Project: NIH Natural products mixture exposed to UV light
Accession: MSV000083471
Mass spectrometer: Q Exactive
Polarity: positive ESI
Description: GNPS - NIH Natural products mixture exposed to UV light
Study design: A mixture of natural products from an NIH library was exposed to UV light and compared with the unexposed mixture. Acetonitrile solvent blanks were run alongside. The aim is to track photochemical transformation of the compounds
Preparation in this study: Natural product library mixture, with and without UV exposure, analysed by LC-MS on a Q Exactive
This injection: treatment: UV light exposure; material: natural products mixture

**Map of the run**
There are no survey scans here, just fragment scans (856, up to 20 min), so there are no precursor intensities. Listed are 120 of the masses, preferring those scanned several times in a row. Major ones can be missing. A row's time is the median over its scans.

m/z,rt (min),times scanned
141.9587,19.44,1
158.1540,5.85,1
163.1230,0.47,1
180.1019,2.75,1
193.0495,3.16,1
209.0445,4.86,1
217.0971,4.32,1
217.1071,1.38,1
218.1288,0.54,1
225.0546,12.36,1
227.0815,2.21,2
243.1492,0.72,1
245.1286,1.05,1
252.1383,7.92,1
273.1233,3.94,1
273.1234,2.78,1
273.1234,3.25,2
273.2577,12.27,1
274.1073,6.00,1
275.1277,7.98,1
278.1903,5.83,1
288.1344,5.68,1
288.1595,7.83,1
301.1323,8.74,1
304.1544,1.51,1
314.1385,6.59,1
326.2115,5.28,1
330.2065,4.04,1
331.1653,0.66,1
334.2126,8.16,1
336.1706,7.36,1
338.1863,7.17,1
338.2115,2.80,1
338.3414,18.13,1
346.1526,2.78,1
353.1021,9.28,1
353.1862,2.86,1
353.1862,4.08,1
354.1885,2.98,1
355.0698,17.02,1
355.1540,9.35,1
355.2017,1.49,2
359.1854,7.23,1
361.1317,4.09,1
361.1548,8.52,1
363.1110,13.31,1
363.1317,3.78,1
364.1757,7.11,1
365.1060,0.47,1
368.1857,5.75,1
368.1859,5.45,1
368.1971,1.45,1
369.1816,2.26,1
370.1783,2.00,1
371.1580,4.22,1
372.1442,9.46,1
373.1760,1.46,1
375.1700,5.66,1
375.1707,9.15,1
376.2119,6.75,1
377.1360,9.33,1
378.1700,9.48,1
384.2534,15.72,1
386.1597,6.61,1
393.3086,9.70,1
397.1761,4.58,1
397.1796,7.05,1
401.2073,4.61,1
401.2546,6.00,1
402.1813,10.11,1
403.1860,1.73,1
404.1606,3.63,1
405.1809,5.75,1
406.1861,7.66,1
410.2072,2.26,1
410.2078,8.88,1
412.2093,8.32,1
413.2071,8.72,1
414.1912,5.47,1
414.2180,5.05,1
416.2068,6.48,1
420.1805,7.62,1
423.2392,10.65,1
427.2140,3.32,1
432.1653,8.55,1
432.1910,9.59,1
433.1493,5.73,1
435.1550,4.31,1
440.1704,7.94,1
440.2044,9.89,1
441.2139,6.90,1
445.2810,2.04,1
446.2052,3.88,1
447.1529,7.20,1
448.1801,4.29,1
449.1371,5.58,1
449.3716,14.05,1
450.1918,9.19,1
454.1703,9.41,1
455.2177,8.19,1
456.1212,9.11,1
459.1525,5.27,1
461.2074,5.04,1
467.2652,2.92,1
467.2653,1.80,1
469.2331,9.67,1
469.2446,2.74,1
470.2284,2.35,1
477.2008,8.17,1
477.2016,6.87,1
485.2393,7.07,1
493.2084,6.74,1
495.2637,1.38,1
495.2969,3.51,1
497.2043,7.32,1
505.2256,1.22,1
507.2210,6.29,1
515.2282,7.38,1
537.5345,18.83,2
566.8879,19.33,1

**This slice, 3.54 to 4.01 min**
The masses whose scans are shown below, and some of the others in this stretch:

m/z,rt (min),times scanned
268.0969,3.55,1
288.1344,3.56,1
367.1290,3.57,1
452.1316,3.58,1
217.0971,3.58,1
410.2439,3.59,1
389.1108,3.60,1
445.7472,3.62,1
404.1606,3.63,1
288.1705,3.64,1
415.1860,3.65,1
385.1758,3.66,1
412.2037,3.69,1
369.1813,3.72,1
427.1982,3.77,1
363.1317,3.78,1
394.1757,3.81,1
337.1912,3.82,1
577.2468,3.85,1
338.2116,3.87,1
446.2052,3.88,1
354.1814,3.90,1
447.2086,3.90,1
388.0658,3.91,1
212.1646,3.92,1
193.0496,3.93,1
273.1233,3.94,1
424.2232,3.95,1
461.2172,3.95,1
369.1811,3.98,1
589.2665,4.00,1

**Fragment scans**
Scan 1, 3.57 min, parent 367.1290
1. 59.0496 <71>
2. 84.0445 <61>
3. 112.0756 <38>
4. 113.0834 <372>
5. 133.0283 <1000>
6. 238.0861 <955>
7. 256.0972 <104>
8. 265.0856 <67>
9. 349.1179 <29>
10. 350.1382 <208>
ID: Likely COc1cccc(NC(=O)C2CCC(=O)N2C2OC(=O)c3ccccc32)c1 or a close isomer (C20H18N2O5, [M+H]+). (p = 0.79).
Structure candidates for C20H18N2O5 [M+H]+, most likely first: COc1cccc(NC(=O)C2CCC(=O)N2C2OC(=O)c3ccccc32)c1, p=8% | COc1ccc(NC(=O)C2CCC(=O)N2C2OC(=O)c3ccccc32)cc1, p=3% | none of these, p=89%
Peak formulas, by exact mass: 59.0496: C3H7O+ | 84.0445: C4H6NO+ | 133.0283: C8H5O2+ | 238.0861: C15H12NO2+ | 256.0972: C15H14NO3+ | 265.0856: C17H13O3+

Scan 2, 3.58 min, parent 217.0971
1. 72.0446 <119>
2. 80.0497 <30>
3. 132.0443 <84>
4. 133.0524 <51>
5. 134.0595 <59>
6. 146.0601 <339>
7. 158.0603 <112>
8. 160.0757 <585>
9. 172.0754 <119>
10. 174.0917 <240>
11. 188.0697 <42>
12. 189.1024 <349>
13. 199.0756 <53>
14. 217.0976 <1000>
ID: Ion formula C12H13N2O2+; adduct and structure open. May be an in-source fragment. (p = 1.00).
Peak formulas, by exact mass: 72.0446: C3H6NO+ | 80.0497: C5H6N+ | 132.0443: C8H6NO+ loss of C4H7NO | 134.0595: C8H8NO+ loss of C4H5NO | 146.0601: C9H8NO+ loss of C3H5NO | 158.0603: C10H8NO+ loss of C2H5NO | 160.0757: C10H10NO+ loss of C2H3NO | 172.0754: C11H10NO+ loss of CH3NO | 174.0917: C11H12NO+ loss of HNCO | 188.0697: C11H10NO2+ loss of CH3N | 189.1024: C11H13N2O+ loss of CO | 217.0976: precursor

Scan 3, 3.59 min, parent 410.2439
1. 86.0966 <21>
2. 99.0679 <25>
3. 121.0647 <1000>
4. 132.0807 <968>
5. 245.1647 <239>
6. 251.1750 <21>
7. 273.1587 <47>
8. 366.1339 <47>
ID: C24H32N3O3+; most likely C24H31N3O3 as [M+H]+. No structure assigned. (p = 0.99).
Structure candidates for C24H31N3O3 [M+H]+, most likely first: COc1ccc(CNC(=O)C(CC(C)C)NC(=O)C2Cc3ccccc3CN2)cc1, p=7% | CCC(C)C(NC(=O)C1Cc2ccccc2CN1)C(=O)NCc1ccc(OC)cc1, p=3% | none of these, p=90%
Peak formulas, by exact mass: 121.0647: C8H9O+ | 132.0807: C9H10N+ | 245.1647: C15H21N2O+ | 273.1587: C16H21N2O2+

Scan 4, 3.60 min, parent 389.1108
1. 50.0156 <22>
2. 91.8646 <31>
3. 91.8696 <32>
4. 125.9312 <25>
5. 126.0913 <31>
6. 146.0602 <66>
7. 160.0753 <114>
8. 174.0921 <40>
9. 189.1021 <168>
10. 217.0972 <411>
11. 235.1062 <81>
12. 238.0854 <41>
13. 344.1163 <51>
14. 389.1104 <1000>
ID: Elutes with scan 1, and together they fit one molecule, C20H18N2O5, as [M+H]+ there and [M+Na]+ here. Likely COc1cccc(NC(=O)C2CCC(=O)N2C2OC(=O)c3ccccc32)c1 or a close isomer (C20H18N2O5, [M+Na]+). This ion alone may not settle the call. (p = 0.74).
Peak formulas, by exact mass: 126.0913: C7H12NO+ | 146.0602: C9H8NO+ | 160.0753: C10H10NO+ | 174.0921: C11H12NO+ | 189.1021: C11H13N2O+ | 217.0972: C12H13N2O2+ | 238.0854: C15H12NO2+ | 389.1104: precursor

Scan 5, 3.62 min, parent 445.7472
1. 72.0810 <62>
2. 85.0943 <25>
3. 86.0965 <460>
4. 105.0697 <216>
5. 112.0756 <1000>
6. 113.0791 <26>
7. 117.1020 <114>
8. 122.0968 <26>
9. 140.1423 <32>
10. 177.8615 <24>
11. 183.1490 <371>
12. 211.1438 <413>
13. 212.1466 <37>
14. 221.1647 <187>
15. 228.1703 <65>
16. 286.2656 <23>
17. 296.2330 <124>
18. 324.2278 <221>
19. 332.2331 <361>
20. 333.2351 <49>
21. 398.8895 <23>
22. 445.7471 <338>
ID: By mass alone: 117.1020 C5H13N2O+, 112.0756 C6H10NO+, 105.0697 C8H9+, 86.0965 C5H12N+, 72.0810 C4H10N+. Possible markers: 86.0965 (leucine or isoleucine immonium).

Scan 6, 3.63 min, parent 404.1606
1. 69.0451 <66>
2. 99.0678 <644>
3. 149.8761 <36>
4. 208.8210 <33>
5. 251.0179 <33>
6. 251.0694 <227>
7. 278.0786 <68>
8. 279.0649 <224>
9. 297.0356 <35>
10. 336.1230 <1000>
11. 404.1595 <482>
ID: [M+H]+ of C23H21N3O4: O=C(COc1ccc2c(-c3ccccc3)cc(=O)oc2c1)NCCCn1ccnc1, or an isomer much like it. (p = 0.92).
Structure candidates for C23H21N3O4 [M+H]+, most likely first: O=C(COc1ccc2c(-c3ccccc3)cc(=O)oc2c1)NCCCn1ccnc1, p=18% | O=C(COc1ccc2c(=O)c(-c3ccccc3)coc2c1)NCCCn1ccnc1, p=5% | none of these, p=77%
Peak formulas, by exact mass: 69.0451: C3H5N2+ | 251.0694: C16H11O3+ | 279.0649: C17H11O4+ | 336.1230: C20H18NO4+ loss of C3H4N2 | 404.1595: precursor

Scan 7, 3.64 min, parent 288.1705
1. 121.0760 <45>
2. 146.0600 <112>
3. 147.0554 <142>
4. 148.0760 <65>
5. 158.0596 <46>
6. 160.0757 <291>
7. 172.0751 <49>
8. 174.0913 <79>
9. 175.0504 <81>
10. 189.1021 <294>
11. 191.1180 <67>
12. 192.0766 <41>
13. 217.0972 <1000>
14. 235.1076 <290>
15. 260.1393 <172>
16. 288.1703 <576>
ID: C16H22N3O2+; most likely C16H21N3O2 as [M+H]+. No structure assigned. (p = 0.97).
Structure candidates for C16H21N3O2 [M+H]+, most likely first: O=C(NC1CCC1)N1CC2CC(C1)c1cccc(=O)n1C2 (in silico), p=17% | none of these, p=83%
Peak formulas, by exact mass: 121.0760: C7H9N2+ | 146.0600: C9H8NO+ | 147.0554: C8H7N2O+ | 148.0760: C9H10NO+ | 158.0596: C10H8NO+ | 160.0757: C10H10NO+ | 172.0751: C11H10NO+ | 174.0913: C11H12NO+ | 175.0504: C9H7N2O2+ | 189.1021: C11H13N2O+ loss of C5H9NO | 191.1180: C11H15N2O+ loss of C5H7NO | 192.0766: C9H10N3O2+ loss of C7H12 | 217.0972: C12H13N2O2+ loss of C4H9N | 260.1393: C14H18N3O2+ loss of C2H4 | 288.1703: precursor

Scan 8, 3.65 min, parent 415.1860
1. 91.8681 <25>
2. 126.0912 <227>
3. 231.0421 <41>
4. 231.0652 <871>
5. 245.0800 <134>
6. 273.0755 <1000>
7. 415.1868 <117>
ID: C22H27N2O6+; most likely C22H26N2O6 as [M+H]+. No structure assigned. (p = 0.95).
Peak formulas, by exact mass: 126.0912: C7H12NO+ | 231.0652: C13H11O4+ | 245.0800: C14H13O4+ | 273.0755: C15H13O5+ | 415.1868: precursor

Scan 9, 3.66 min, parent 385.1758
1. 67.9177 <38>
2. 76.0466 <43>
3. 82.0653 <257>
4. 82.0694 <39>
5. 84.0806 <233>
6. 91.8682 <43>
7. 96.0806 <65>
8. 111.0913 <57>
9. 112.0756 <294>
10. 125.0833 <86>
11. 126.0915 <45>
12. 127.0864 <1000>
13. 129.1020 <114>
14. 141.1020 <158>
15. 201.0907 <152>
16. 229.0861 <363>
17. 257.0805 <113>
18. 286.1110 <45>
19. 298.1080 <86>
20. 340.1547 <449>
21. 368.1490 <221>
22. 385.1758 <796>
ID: C21H25N2O5+; most likely C21H24N2O5 as [M+H]+. No structure assigned. (p = 0.99). Likely class: Coumarins and derivatives.
Structure candidates for C21H24N2O5 [M+H]+, most likely first: Cc1c(OCC(=O)N2CCC(C(N)=O)CC2)ccc2c3c(c(=O)oc12)CCC3, p=21% | NC(=O)C1CCN(C(=O)COc2ccc3c4c(c(=O)oc3c2)CCCC4)CC1, p=20% | none of these, p=59%
Peak formulas, by exact mass: 82.0653: C5H8N+ | 84.0806: C5H10N+ | 96.0806: C6H10N+ | 111.0913: C6H11N2+ | 112.0756: C6H10NO+ | 126.0915: C7H12NO+ | 127.0864: C6H11N2O+ | 129.1020: C6H13N2O+ | 141.1020: C7H13N2O+ | 201.0907: C13H13O2+ | 229.0861: C14H13O3+ | 257.0805: C15H13O4+ | 298.1080: C17H16NO4+ loss of C4H9NO | 340.1547: C20H22NO4+ loss of CH3NO | 368.1490: C21H22NO5+ loss of NH3 | 385.1758: precursor

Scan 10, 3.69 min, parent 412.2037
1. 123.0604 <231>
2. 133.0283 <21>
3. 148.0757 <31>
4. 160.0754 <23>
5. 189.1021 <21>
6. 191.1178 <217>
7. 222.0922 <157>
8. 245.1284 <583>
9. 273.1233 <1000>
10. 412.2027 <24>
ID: C23H26FN3O3, [M+H]+, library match (level 2). SMILES O=C(CCC(=O)N1CC2CC(C1)c1cccc(=O)n1C2)NCCc1ccccc1F.
Peak formulas, by exact mass: 123.0604: C8H8F+ (piece *CCc1ccccc1F) | 148.0757: C9H10NO+ | 160.0754: C10H10NO+ | 189.1021: C11H13N2O+ (piece *N1CC2CC(C1)c1cccc(=O)n1C2) | 191.1178: C11H15N2O+ (piece *N1CC2CC(C1)c1cccc(=O)n1C2) | 245.1284: C14H17N2O2+ (piece *CCC(=O)N1CC2CC(C1)c1cccc(=O)n1C2) | 273.1233: C15H17N2O3+ (piece *C(=O)CCC(=O)N1CC2CC(C1)c1cccc(=O)n1C2) | 412.2027: precursor

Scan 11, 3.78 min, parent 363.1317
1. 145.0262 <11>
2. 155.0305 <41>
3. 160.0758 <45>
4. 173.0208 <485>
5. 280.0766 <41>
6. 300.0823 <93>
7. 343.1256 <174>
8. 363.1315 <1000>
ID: Level 2: C19H17F3N2O2 | [M+H]+ | O=C(c1cccc(C(F)(F)F)c1)N1CC2CC(C1)c1cccc(=O)n1C2.
Peak formulas, by exact mass: 145.0262: C7H4F3+ (piece *c1cccc(C(F)(F)F)c1) | 173.0208: C8H4F3O+ (piece *C(=O)c1cccc(C(F)(F)F)c1) | 300.0823: C17H12F2NO2+ loss of C2H6FN | 343.1256: C19H17F2N2O2+ loss of HF | 363.1315: precursor

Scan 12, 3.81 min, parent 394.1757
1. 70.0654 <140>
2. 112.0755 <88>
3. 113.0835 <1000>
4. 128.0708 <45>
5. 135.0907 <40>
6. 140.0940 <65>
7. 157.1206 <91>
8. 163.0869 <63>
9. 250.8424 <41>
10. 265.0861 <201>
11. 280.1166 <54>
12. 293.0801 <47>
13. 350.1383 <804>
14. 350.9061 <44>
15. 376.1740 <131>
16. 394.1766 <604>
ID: Ranked ion formulas (unconfirmed): C22H24N3O4+, score 0.51. Top candidate: [M+H]+ of C22H23N3O4. Under C22H24N3O4+: fragment formulas: 350.1383 C21H20NO4+, 293.0801 C18H13O4+, 265.0861 C17H13O3+, 163.0869 C9H11N2O+, 135.0907 C8H11N2+, 128.0708 C6H10NO2+, 112.0755 C6H10NO+, 70.0654 C4H8N+.

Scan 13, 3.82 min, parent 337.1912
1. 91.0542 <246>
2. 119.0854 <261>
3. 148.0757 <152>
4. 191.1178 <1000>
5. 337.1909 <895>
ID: Ion formula C21H25N2O2+; adduct and structure open. (p = 1.00).
Peak formulas, by exact mass: 91.0542: C7H7+ | 119.0854: C9H11+ | 148.0757: C9H10NO+ | 191.1178: C11H15N2O+ | 337.1909: precursor

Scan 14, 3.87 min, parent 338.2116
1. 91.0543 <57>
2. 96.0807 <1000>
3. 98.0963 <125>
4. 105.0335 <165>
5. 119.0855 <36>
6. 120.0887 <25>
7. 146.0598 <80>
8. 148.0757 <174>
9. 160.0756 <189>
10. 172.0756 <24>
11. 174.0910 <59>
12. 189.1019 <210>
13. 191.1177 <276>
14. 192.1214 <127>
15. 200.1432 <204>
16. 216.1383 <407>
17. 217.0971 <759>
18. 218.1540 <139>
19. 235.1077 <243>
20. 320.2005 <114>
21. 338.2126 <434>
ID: [M+H]+ of C22H27NO2; best candidate, uncertain: lobeline, CN1C(CC(=O)c2ccccc2)CCCC1CC(O)c1ccccc1. (p = 0.58). Likely class: Organooxygen compounds.
Structure candidates for C22H27NO2 [M+H]+, most likely first: lobeline, CN1C(CC(=O)c2ccccc2)CCCC1CC(O)c1ccccc1, p=58% | CN1C(CC(=O)c2ccccc2)CCCC1C(CO)c1ccccc1, p=3% | none of these, p=39%
Peak formulas, by exact mass: 91.0543: C7H7+ | 96.0807: C6H10N+ | 98.0963: C6H12N+ | 105.0335: C7H5O+ | 146.0598: C9H8NO+ | 148.0757: C9H10NO+ | 160.0756: C10H10NO+ | 174.0910: C11H12NO+ | 200.1432: C14H18N+ | 216.1383: C14H18NO+ | 218.1540: C14H20NO+ | 320.2005: C22H26NO+ loss of H2O | 338.2126: precursor

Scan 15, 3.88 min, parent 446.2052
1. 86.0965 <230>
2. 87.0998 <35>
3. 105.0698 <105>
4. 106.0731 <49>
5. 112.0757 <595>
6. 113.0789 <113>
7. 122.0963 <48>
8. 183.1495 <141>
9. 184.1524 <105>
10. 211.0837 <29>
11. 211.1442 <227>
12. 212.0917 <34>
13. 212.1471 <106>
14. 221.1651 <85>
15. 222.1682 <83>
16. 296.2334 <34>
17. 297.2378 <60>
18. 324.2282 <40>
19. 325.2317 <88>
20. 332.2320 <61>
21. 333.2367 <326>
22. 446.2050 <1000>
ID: C24H29N3NaO4+; most likely C24H29N3O4 as [M+Na]+. No structure assigned. (p = 0.93). Likely class: Lupin alkaloids. This ion alone may not settle the call.
Peak formulas, by exact mass: 86.0965: C5H12N+ | 105.0698: C8H9+ | 112.0757: C6H10NO+ | 122.0963: C8H12N+ | 183.1495: C10H19N2O+ | 211.0837: C11H12N2NaO+ | 211.1442: C11H19N2O2+ | 212.0917: C10H14NO4+ | 221.1651: C13H21N2O+ | 446.2050: precursor

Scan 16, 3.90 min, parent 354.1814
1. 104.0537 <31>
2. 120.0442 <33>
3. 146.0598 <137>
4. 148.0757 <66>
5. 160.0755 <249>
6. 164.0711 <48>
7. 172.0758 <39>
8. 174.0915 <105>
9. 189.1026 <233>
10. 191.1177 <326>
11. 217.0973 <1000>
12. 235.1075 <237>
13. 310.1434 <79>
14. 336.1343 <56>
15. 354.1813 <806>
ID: C20H23N3O3, [M+H]+: n12c(cccc1=O)C1CC(CN(C(=O)Nc3ccc(OCC)cc3)C1)C2 or an isomer (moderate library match).
Peak formulas, by exact mass: 146.0598: C9H8NO+ | 148.0757: C9H10NO+ | 160.0755: C10H10NO+ | 164.0711: C9H10NO2+ | 172.0758: C11H10NO+ | 174.0915: C11H12NO+ | 189.1026: C11H13N2O+ | 191.1177: C11H15N2O+ | 217.0973: C12H13N2O2+ | 235.1075: C12H15N2O3+ | 354.1813: precursor

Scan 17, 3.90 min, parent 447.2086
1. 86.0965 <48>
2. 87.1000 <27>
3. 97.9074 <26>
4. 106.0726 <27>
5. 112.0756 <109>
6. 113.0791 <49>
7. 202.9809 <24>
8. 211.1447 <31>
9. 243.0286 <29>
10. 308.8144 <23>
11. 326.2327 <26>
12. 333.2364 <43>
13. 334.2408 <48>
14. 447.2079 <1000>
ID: By mass alone: 112.0756 C6H10NO+, 86.0965 C5H12N+. Possible markers: 86.0965 (leucine or isoleucine immonium).

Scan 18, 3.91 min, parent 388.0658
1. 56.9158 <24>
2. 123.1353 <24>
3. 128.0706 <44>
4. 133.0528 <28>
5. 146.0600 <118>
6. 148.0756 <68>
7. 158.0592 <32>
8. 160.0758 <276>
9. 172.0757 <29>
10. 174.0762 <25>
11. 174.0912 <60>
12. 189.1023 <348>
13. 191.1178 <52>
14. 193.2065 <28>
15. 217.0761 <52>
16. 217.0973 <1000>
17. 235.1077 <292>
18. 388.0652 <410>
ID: C18H19BrN3O2+; most likely C18H18BrN3O2 as [M+H]+. No structure assigned. (p = 1.00).
Structure candidates for C18H18BrN3O2 [M+H]+, most likely first: O=C(Nc1ccccc1Br)N1CC2CC(C1)c1cccc(=O)n1C2 (in silico), p=9% | O=C(Nc1cccc(Br)c1)N1CC2CC(C1)c1cccc(=O)n1C2 (in silico), p=7% | O=C(Nc1ccc(Br)cc1)N1CC2CC(C1)c1cccc(=O)n1C2, p=6% | none of these, p=78%
Peak formulas, by exact mass: 128.0706: C6H10NO2+ | 146.0600: C9H8NO+ | 148.0756: C9H10NO+ | 160.0758: C10H10NO+ | 174.0912: C11H12NO+ | 189.1023: C11H13N2O+ | 191.1178: C11H15N2O+ | 217.0761: C15H9N2+ | 217.0973: C12H13N2O2+ | 388.0652: precursor

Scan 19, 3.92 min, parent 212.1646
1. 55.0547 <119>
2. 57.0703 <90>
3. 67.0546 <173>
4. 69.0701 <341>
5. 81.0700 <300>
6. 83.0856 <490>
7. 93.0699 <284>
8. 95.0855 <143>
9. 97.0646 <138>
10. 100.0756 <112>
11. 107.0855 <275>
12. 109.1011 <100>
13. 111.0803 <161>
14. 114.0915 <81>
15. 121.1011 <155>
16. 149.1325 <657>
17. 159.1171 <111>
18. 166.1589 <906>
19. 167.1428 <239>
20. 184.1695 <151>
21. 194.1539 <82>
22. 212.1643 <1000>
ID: Level 3: related to the [M+H-H2O]+ ion of Dodecanedioic acid, O=C(O)CCCCCCCCCCC(=O)O, with +HN -O (-0.9840 Da). That gives C12H22NO2+. Probably O replaced by NH (such as acid to amide); the site is not known. The link is tentative.
Peak formulas, by exact mass: 55.0547: C4H7+ | 57.0703: C4H9+ | 67.0546: C5H7+ | 69.0701: C5H9+ | 81.0700: C6H9+ | 83.0856: C6H11+ | 93.0699: C7H9+ | 95.0855: C7H11+ | 97.0646: C6H9O+ | 107.0855: C8H11+ | 109.1011: C8H13+ | 111.0803: C7H11O+ | 114.0915: C6H12NO+ loss of C6H10O | 121.1011: C9H13+ loss of C3H9NO2 | 149.1325: C11H17+ loss of CH5NO2 | 159.1171: C12H15+ loss of 2 H2O + NH3 | 166.1589: C11H20N+ loss of CH2O2 | 167.1428: C11H19O+ loss of CH3NO | 212.1643: precursor

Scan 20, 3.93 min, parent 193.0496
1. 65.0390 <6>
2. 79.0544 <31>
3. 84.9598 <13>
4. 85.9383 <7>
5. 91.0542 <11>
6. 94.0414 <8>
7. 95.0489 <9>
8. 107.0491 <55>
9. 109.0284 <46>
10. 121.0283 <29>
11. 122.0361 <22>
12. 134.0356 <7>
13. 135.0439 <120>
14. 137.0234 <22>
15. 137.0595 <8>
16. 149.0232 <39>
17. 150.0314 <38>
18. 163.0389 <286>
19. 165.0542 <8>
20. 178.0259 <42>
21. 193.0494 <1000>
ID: Ion formula C10H9O4+; adduct and structure open. (p = 1.00).
Peak formulas, by exact mass: 79.0544: C6H7+ | 107.0491: C7H7O+ loss of C3H2O3 | 109.0284: C6H5O2+ loss of C4H4O2 | 121.0283: C7H5O2+ loss of C3H4O2 | 135.0439: C8H7O2+ loss of C2H2O2 | 137.0234: C7H5O3+ loss of C3H4O | 149.0232: C8H5O3+ loss of C2H4O | 150.0314: C8H6O3+• | 163.0389: C9H7O3+ loss of CH2O | 178.0259: C9H6O4+• | 193.0494: precursor

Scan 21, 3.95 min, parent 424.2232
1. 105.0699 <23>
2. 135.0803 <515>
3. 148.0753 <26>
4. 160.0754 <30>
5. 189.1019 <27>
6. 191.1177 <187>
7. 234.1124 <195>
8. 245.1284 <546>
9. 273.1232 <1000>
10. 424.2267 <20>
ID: Appears at about the same time as scan 15, and together they fit one molecule, C24H29N3O4, as [M+Na]+ there and [M+H]+ here. That would make the ion C24H30N3O4+.
Structure candidates for C24H29N3O4 [M+H]+, most likely first: COc1ccccc1CCNC(=O)CCC(=O)N1CC2CC(C1)c1cccc(=O)n1C2, p=19% | COc1ccc(CCNC(=O)CCC(=O)N2CC3CC(C2)c2cccc(=O)n2C3)cc1, p=8% | none of these, p=73%
Peak formulas, by exact mass: 135.0803: C9H11O+ | 191.1177: C11H15N2O+ | 234.1124: C13H16NO3+ | 245.1284: C14H17N2O2+ | 273.1232: C15H17N2O3+ | 424.2267: precursor

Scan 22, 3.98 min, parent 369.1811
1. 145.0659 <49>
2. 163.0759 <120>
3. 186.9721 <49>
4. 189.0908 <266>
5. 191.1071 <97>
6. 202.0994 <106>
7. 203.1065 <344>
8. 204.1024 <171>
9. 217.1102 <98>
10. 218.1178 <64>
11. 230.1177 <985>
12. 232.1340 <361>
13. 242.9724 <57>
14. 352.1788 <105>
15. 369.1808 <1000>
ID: Ion formula C21H25N2O4+; adduct and structure open. (p = 0.99).
Peak formulas, by exact mass: 163.0759: C10H11O2+ | 189.0908: C12H13O2+ | 191.1071: C12H15O2+ | 202.0994: C13H14O2+• | 203.1065: C13H15O2+ | 204.1024: C12H14NO2+ | 218.1178: C13H16NO2+ | 230.1177: C14H16NO2+ | 232.1340: C14H18NO2+ | 352.1788: C21H24N2O3+• | 369.1808: precursor

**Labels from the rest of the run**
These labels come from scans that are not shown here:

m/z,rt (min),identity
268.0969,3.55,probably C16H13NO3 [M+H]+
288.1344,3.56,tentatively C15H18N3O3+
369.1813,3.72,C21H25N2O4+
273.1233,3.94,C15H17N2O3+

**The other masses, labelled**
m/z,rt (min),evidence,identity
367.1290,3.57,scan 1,"likely COc1cccc(NC(=O)C2CCC(=O)N2C2OC(=O)c3ccccc32)c1 or an isomer, C20H18N2O5 [M+H]+"
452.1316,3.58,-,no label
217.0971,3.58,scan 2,C12H13N2O2+
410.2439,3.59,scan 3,probably C24H31N3O3 [M+H]+
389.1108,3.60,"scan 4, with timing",probably [M+Na]+ of the molecule that gives 367.1290 (C20H18N2O5)
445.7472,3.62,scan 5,no label
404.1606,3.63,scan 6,"O=C(COc1ccc2c(-c3ccccc3)cc(=O)oc2c1)NCCCn1ccnc1 or an isomer, C23H21N3O4 [M+H]+"
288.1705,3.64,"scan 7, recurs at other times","probably C16H21N3O2 [M+H]+ (perhaps background, or a peak's tail)"
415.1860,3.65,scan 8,probably C22H26N2O6 [M+H]+
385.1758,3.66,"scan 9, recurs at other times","probably C21H24N2O5 [M+H]+ (perhaps background, or a peak's tail)"
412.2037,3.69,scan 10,"putatively O=C(CCC(=O)N1CC2CC(C1)c1cccc(=O)n1C2)NCCc1ccccc1F, C23H26FN3O3 [M+H]+"
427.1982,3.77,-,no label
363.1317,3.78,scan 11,"putatively O=C(c1cccc(C(F)(F)F)c1)N1CC2CC(C1)c1cccc(=O)n1C2, C19H17F3N2O2 [M+H]+"
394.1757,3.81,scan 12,no label
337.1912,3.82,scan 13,C21H25N2O2+
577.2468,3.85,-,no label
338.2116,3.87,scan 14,"tentatively lobeline, C22H27NO2 [M+H]+"
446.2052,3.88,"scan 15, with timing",probably [M+Na]+ of the molecule that gives 424.2232 (C24H29N3O4)
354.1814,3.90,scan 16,"tentatively CCOc1ccc(NC(=O)N2CC3CC(C2)c2cccc(=O)n2C3)cc1 or an isomer, C20H23N3O3 [M+H]+"
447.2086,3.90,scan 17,no label
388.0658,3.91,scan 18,probably C18H18BrN3O2 [M+H]+
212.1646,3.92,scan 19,C12H22NO2+
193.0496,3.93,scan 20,C10H9O4+
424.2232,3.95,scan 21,probably C24H29N3O4 [M+H]+
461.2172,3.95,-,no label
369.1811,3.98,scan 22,C21H25N2O4+
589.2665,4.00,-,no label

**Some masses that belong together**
- At 3.57 min, 2 masses probably come from one molecule, likely COc1cccc(NC(=O)C2CCC(=O)N2C2OC(=O)c3ccccc32)c1 or an isomer (C20H18N2O5): 367.1290 [M+H]+ and 389.1108 [M+Na]+.
- At 3.95 min, 2 masses probably come from one molecule, C24H29N3O4: 424.2232 [M+H]+ and 446.2052 [M+Na]+.